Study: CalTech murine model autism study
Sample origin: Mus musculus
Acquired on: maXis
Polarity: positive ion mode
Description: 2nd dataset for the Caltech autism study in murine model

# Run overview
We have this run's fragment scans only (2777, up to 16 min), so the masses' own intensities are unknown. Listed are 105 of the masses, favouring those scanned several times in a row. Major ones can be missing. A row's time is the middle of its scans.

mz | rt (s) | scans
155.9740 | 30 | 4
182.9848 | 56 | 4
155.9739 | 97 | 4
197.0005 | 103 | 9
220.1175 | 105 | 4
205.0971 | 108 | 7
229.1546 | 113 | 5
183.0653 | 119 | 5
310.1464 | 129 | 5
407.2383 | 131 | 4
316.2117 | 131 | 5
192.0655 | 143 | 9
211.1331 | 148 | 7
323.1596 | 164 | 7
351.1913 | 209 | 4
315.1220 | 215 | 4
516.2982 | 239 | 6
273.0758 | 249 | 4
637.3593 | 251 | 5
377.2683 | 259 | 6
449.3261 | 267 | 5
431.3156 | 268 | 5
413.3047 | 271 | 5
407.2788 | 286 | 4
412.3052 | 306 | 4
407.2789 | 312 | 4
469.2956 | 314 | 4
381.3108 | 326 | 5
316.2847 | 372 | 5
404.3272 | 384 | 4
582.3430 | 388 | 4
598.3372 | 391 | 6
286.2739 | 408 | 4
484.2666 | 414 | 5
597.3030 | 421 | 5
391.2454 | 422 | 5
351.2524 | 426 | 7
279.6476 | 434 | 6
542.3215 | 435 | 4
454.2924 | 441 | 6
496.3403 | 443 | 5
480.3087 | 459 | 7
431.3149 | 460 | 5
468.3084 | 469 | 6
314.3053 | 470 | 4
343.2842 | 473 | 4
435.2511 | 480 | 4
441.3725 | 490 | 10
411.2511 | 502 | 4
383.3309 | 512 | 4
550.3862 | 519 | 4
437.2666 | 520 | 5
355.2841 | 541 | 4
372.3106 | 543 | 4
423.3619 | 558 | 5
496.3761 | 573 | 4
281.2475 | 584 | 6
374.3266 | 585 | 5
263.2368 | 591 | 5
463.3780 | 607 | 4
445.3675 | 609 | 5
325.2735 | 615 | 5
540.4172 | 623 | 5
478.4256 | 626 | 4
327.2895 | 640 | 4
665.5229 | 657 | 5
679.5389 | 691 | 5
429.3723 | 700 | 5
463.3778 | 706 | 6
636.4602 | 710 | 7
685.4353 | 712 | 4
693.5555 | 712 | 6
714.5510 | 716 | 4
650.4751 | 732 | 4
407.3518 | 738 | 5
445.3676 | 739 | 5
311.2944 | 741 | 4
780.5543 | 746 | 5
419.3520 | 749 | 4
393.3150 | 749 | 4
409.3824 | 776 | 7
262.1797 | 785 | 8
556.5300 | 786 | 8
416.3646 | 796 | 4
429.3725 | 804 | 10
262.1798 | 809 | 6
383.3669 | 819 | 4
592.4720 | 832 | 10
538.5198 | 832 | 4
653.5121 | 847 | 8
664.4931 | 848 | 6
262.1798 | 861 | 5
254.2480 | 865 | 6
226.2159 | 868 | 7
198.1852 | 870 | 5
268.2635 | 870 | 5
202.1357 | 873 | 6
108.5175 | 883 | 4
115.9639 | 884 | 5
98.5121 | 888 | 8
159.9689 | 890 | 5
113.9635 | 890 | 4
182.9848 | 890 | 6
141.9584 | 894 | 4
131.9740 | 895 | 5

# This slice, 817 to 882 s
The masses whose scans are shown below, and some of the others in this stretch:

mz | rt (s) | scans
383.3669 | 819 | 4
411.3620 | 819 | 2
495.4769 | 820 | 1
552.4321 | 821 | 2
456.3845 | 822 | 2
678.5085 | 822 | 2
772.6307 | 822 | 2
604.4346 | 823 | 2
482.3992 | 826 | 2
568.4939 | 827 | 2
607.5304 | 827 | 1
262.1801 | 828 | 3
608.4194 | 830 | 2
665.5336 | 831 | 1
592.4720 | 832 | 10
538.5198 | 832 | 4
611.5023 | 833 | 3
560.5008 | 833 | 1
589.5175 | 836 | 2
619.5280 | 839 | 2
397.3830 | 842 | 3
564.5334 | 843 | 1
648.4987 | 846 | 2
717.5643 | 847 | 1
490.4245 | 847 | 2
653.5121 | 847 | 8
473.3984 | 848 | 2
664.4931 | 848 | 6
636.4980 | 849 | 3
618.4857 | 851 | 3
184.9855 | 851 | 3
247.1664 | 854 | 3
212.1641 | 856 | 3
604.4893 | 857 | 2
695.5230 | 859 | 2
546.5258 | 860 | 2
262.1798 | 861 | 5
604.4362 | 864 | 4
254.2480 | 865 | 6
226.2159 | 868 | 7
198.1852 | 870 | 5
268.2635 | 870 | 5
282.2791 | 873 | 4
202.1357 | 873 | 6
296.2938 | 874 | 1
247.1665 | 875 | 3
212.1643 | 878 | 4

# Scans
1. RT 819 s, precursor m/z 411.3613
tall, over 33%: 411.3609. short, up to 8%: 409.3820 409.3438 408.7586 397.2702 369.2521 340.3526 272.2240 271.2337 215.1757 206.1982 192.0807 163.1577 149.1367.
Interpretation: Tentative composition C29H47O+. Another ion of the same compound would help confirm this.

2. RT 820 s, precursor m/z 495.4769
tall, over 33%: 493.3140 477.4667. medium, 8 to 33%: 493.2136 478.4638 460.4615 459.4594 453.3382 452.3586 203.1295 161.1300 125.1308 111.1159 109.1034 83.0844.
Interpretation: Tentative composition C32H63O3+. Some main peaks are unassigned, so the spectrum may be mixed.

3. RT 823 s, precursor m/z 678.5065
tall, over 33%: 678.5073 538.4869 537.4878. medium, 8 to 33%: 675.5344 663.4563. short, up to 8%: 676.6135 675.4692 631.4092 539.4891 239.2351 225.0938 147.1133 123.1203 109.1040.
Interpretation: [M+H]+ of PE 31:0, C36H72NO8P (rule-based lipid annotation). Sum composition; the individual chains are not resolved.
Peaks: m/z 537.4878 C34H65O4+; m/z 678.5073 precursor

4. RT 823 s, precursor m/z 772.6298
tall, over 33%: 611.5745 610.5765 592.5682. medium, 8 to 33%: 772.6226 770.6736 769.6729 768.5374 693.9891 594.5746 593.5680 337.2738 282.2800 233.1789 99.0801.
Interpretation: Ion C44H86NO9+, likely [M+H]+ of C44H85NO9; structure open. (p = 0.79).
Peaks: m/z 99.0801 C6H11O+; m/z 282.2800 C18H36NO+; m/z 337.2738 C21H37O3+; m/z 592.5682 C38H74NO3+; m/z 610.5765 C38H76NO4+; m/z 611.5745 C42H75O2+; m/z 772.6226 precursor

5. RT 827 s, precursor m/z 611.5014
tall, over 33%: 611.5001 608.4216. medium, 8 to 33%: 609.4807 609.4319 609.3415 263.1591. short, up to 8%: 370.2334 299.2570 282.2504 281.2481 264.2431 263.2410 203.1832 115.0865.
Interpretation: Low-mass fragments fit 115.0865 C5H11N2O+.

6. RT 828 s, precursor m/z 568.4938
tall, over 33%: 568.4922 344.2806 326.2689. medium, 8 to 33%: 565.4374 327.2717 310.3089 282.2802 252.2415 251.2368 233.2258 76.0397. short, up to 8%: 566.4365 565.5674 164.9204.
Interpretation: Tentatively CC(C)CCCCCCCCCCCC(=O)OC(CCCCCCCCCCCC(C)C)CC(=O)NCC(=O)O or a related isomer (C34H65NO5, [M+H]+). (p = 0.55). Class: Carboxylic acids and derivatives.
Peaks: m/z 76.0397 C2H6NO2+; m/z 233.2258 C17H29+; m/z 251.2368 C17H31O+; m/z 326.2689 C19H36NO3+; m/z 344.2806 C19H38NO4+; m/z 568.4922 precursor

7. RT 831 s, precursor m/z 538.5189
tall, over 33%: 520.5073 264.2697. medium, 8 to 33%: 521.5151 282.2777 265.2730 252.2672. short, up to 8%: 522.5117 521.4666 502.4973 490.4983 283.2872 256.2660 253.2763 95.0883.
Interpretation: Lipid: Cer 18:1;O2/16:0 (C34H67NO3, [M+H]+). Double-bond positions are not determined.
Peaks: m/z 502.4973 C34H64NO+ (loss of 2 H2O); m/z 520.5073 C34H66NO2+ (loss of H2O)

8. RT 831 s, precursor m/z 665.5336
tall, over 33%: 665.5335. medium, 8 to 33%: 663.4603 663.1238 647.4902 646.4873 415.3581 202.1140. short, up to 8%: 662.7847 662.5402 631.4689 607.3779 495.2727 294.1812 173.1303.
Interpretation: Unknown.

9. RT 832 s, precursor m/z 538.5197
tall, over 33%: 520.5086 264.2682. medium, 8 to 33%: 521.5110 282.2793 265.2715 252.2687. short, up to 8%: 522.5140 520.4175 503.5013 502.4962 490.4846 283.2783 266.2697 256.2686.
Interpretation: Fragments are those of a ceramide. Mass fits Cer 18:1;O2/16:0, C34H67NO3, as [M+H]+. Double-bond positions are not determined.
Peaks: m/z 252.2687 C17H34N+; m/z 264.2682 C18H34N+; m/z 282.2793 C18H36NO+; m/z 502.4962 C34H64NO+ (loss of 2 H2O); m/z 520.5086 C34H66NO2+ (loss of H2O)

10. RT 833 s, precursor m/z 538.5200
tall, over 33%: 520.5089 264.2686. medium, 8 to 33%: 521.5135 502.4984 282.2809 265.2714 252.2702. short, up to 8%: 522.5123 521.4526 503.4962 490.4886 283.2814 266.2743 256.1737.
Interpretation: The fragments point to ceramide: Cer 18:1;O2/16:0, C34H67NO3, [M+H]+. Double-bond positions are not determined.
Peaks: m/z 264.2686 C18H34N+; m/z 502.4984 C34H64NO+ (loss of 2 H2O); m/z 520.5089 C34H66NO2+ (loss of H2O)

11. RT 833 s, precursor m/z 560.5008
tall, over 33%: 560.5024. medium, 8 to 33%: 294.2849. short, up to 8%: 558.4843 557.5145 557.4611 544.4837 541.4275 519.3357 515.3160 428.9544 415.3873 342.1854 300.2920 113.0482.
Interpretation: Appears at about the same time as scan 7, and the two masses fit one molecule, C34H67NO3, as [M+H]+ there and [M+Na]+ here. So this ion is probably C34H67NNaO3+.

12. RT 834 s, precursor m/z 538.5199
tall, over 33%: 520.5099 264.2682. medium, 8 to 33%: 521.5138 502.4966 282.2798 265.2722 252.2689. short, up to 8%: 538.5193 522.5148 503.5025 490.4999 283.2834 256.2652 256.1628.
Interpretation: Cer 18:1;O2/16:0, C34H67NO3, [M+H]+; ceramide by its class-specific fragments.
Peaks: m/z 252.2689 C17H34N+; m/z 264.2682 C18H34N+; m/z 282.2798 C18H36NO+; m/z 502.4966 C34H64NO+ (loss of 2 H2O); m/z 520.5099 C34H66NO2+ (loss of H2O); m/z 538.5193 precursor

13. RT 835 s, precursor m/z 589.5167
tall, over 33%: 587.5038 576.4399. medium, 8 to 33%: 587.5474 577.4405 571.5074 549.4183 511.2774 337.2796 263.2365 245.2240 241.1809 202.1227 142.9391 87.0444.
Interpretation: Tentative composition C36H70NaO4+. Another ion of the same compound would help confirm this. Some main peaks are unassigned, so the spectrum may be mixed.

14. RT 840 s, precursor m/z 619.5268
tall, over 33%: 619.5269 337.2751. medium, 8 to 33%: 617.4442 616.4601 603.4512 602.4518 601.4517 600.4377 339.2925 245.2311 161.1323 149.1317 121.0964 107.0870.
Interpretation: Low-mass fragments fit 161.1323 C12H17+.

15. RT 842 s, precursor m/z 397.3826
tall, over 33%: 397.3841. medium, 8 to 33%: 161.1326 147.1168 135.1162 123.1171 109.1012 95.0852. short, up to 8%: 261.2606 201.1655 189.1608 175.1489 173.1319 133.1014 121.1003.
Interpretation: The ion is C29H49+. This scan alone may not settle the call. (p = 0.96).
Peaks: m/z 95.0852 C7H11+; m/z 109.1012 C8H13+; m/z 121.1003 C9H13+; m/z 123.1171 C9H15+; m/z 133.1014 C10H13+; m/z 135.1162 C10H15+; m/z 147.1168 C11H15+; m/z 161.1326 C12H17+; m/z 173.1319 C13H17+; m/z 175.1489 C13H19+; m/z 397.3841 precursor

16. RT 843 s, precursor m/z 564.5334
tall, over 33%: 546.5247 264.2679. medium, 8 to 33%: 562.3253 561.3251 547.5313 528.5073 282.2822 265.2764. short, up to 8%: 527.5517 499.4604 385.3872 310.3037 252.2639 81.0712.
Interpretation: A weak lead: Cer 36:2;O2, C36H69NO3, [M+H]+. This spectrum alone may not be enough to confirm it. (p = 0.54).
Peaks: m/z 264.2679 C18H34N+; m/z 546.5247 C36H68NO2+ (loss of H2O)

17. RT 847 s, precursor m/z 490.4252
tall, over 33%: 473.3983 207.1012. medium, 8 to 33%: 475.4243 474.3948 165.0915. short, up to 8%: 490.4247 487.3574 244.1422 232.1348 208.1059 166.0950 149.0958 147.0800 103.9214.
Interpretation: The ion is C31H56NO3+. (p = 1.00).
Peaks: m/z 147.0800 C10H11O+; m/z 149.0958 C10H13O+; m/z 165.0915 C10H13O2+; m/z 207.1012 C12H15O3+; m/z 473.3983 C31H53O3+ (loss of NH3); m/z 474.3948 C30H52NO3+ (loss of CH4); m/z 490.4247 precursor

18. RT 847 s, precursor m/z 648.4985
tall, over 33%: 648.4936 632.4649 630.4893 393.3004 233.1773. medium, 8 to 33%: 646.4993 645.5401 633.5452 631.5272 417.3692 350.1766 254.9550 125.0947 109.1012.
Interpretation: Losses from the precursor: H2O to 630.4893. Low-mass fragments fit 109.1012 C8H13+.

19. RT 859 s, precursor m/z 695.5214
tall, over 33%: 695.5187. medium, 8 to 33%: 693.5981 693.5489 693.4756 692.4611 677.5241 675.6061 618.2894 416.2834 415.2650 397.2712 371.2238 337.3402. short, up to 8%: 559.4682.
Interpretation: No confident match or formula.

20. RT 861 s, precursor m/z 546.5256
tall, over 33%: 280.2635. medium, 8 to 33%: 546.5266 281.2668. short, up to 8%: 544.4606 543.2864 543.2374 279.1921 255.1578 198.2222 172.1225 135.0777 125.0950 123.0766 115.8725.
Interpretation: Candidate ion formulas, none certain: C36H68NO2+, score 0.54.

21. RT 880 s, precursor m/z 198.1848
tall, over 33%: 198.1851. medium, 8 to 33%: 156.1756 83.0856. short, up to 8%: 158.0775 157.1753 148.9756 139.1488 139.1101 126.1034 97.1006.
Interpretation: The ion is C12H24NO+. (p = 1.00).
Peaks: m/z 83.0856 C6H11+; m/z 97.1006 C7H13+; m/z 139.1488 C10H19+ (loss of C2H5NO); m/z 156.1756 C10H22N+ (loss of C2H2O); m/z 198.1851 precursor

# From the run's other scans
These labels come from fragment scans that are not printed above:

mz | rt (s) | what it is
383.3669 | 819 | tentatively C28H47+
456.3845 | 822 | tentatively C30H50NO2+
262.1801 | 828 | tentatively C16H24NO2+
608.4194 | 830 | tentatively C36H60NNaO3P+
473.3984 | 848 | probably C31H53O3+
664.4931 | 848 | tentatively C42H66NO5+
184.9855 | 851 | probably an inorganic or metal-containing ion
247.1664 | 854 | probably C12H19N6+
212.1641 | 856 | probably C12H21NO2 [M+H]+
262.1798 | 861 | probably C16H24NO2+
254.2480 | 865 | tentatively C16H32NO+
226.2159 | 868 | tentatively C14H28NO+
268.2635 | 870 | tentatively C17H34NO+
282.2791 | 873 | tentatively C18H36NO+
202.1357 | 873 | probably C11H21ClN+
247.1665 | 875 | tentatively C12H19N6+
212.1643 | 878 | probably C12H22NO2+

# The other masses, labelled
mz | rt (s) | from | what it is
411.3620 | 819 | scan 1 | tentatively C29H47O+
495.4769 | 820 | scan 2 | tentatively C32H63O3+ (the spectrum may be mixed)
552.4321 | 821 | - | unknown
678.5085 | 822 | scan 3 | PE 31:0, C36H72NO8P [M+H]+
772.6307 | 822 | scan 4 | probably C44H85NO9 [M+H]+
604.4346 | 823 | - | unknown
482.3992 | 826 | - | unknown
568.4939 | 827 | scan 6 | tentatively CC(C)CCCCCCCCCCCC(=O)OC(CCCCCCCCCCCC(C)C)CC(=O)NCC(=O)O or an isomer, C34H65NO5 [M+H]+
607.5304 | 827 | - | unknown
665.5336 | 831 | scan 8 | unknown
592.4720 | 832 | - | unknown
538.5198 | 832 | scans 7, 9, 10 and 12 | Cer 18:1;O2/16:0, C34H67NO3 [M+H]+
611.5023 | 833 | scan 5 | unknown
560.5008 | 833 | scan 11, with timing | probably [M+Na]+ of the molecule that gives 538.5198 (Cer 18:1;O2/16:0)
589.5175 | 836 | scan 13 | tentatively C36H70NaO4+ (the spectrum may be mixed)
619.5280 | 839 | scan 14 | unknown
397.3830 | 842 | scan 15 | probably C29H49+
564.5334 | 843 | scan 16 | tentatively Cer 36:2;O2, C36H69NO3 [M+H]+
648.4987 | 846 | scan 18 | unknown
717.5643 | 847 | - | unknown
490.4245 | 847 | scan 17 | C31H56NO3+
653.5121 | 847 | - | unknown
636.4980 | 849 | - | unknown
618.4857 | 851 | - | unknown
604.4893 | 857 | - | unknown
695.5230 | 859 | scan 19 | unknown
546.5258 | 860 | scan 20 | unknown
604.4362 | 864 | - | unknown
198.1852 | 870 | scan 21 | C12H24NO+
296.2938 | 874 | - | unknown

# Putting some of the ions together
- At 832 s, 2 masses probably come from one molecule, Cer 18:1;O2/16:0 (C34H67NO3): 538.5198 [M+H]+ and 560.5008 [M+Na]+.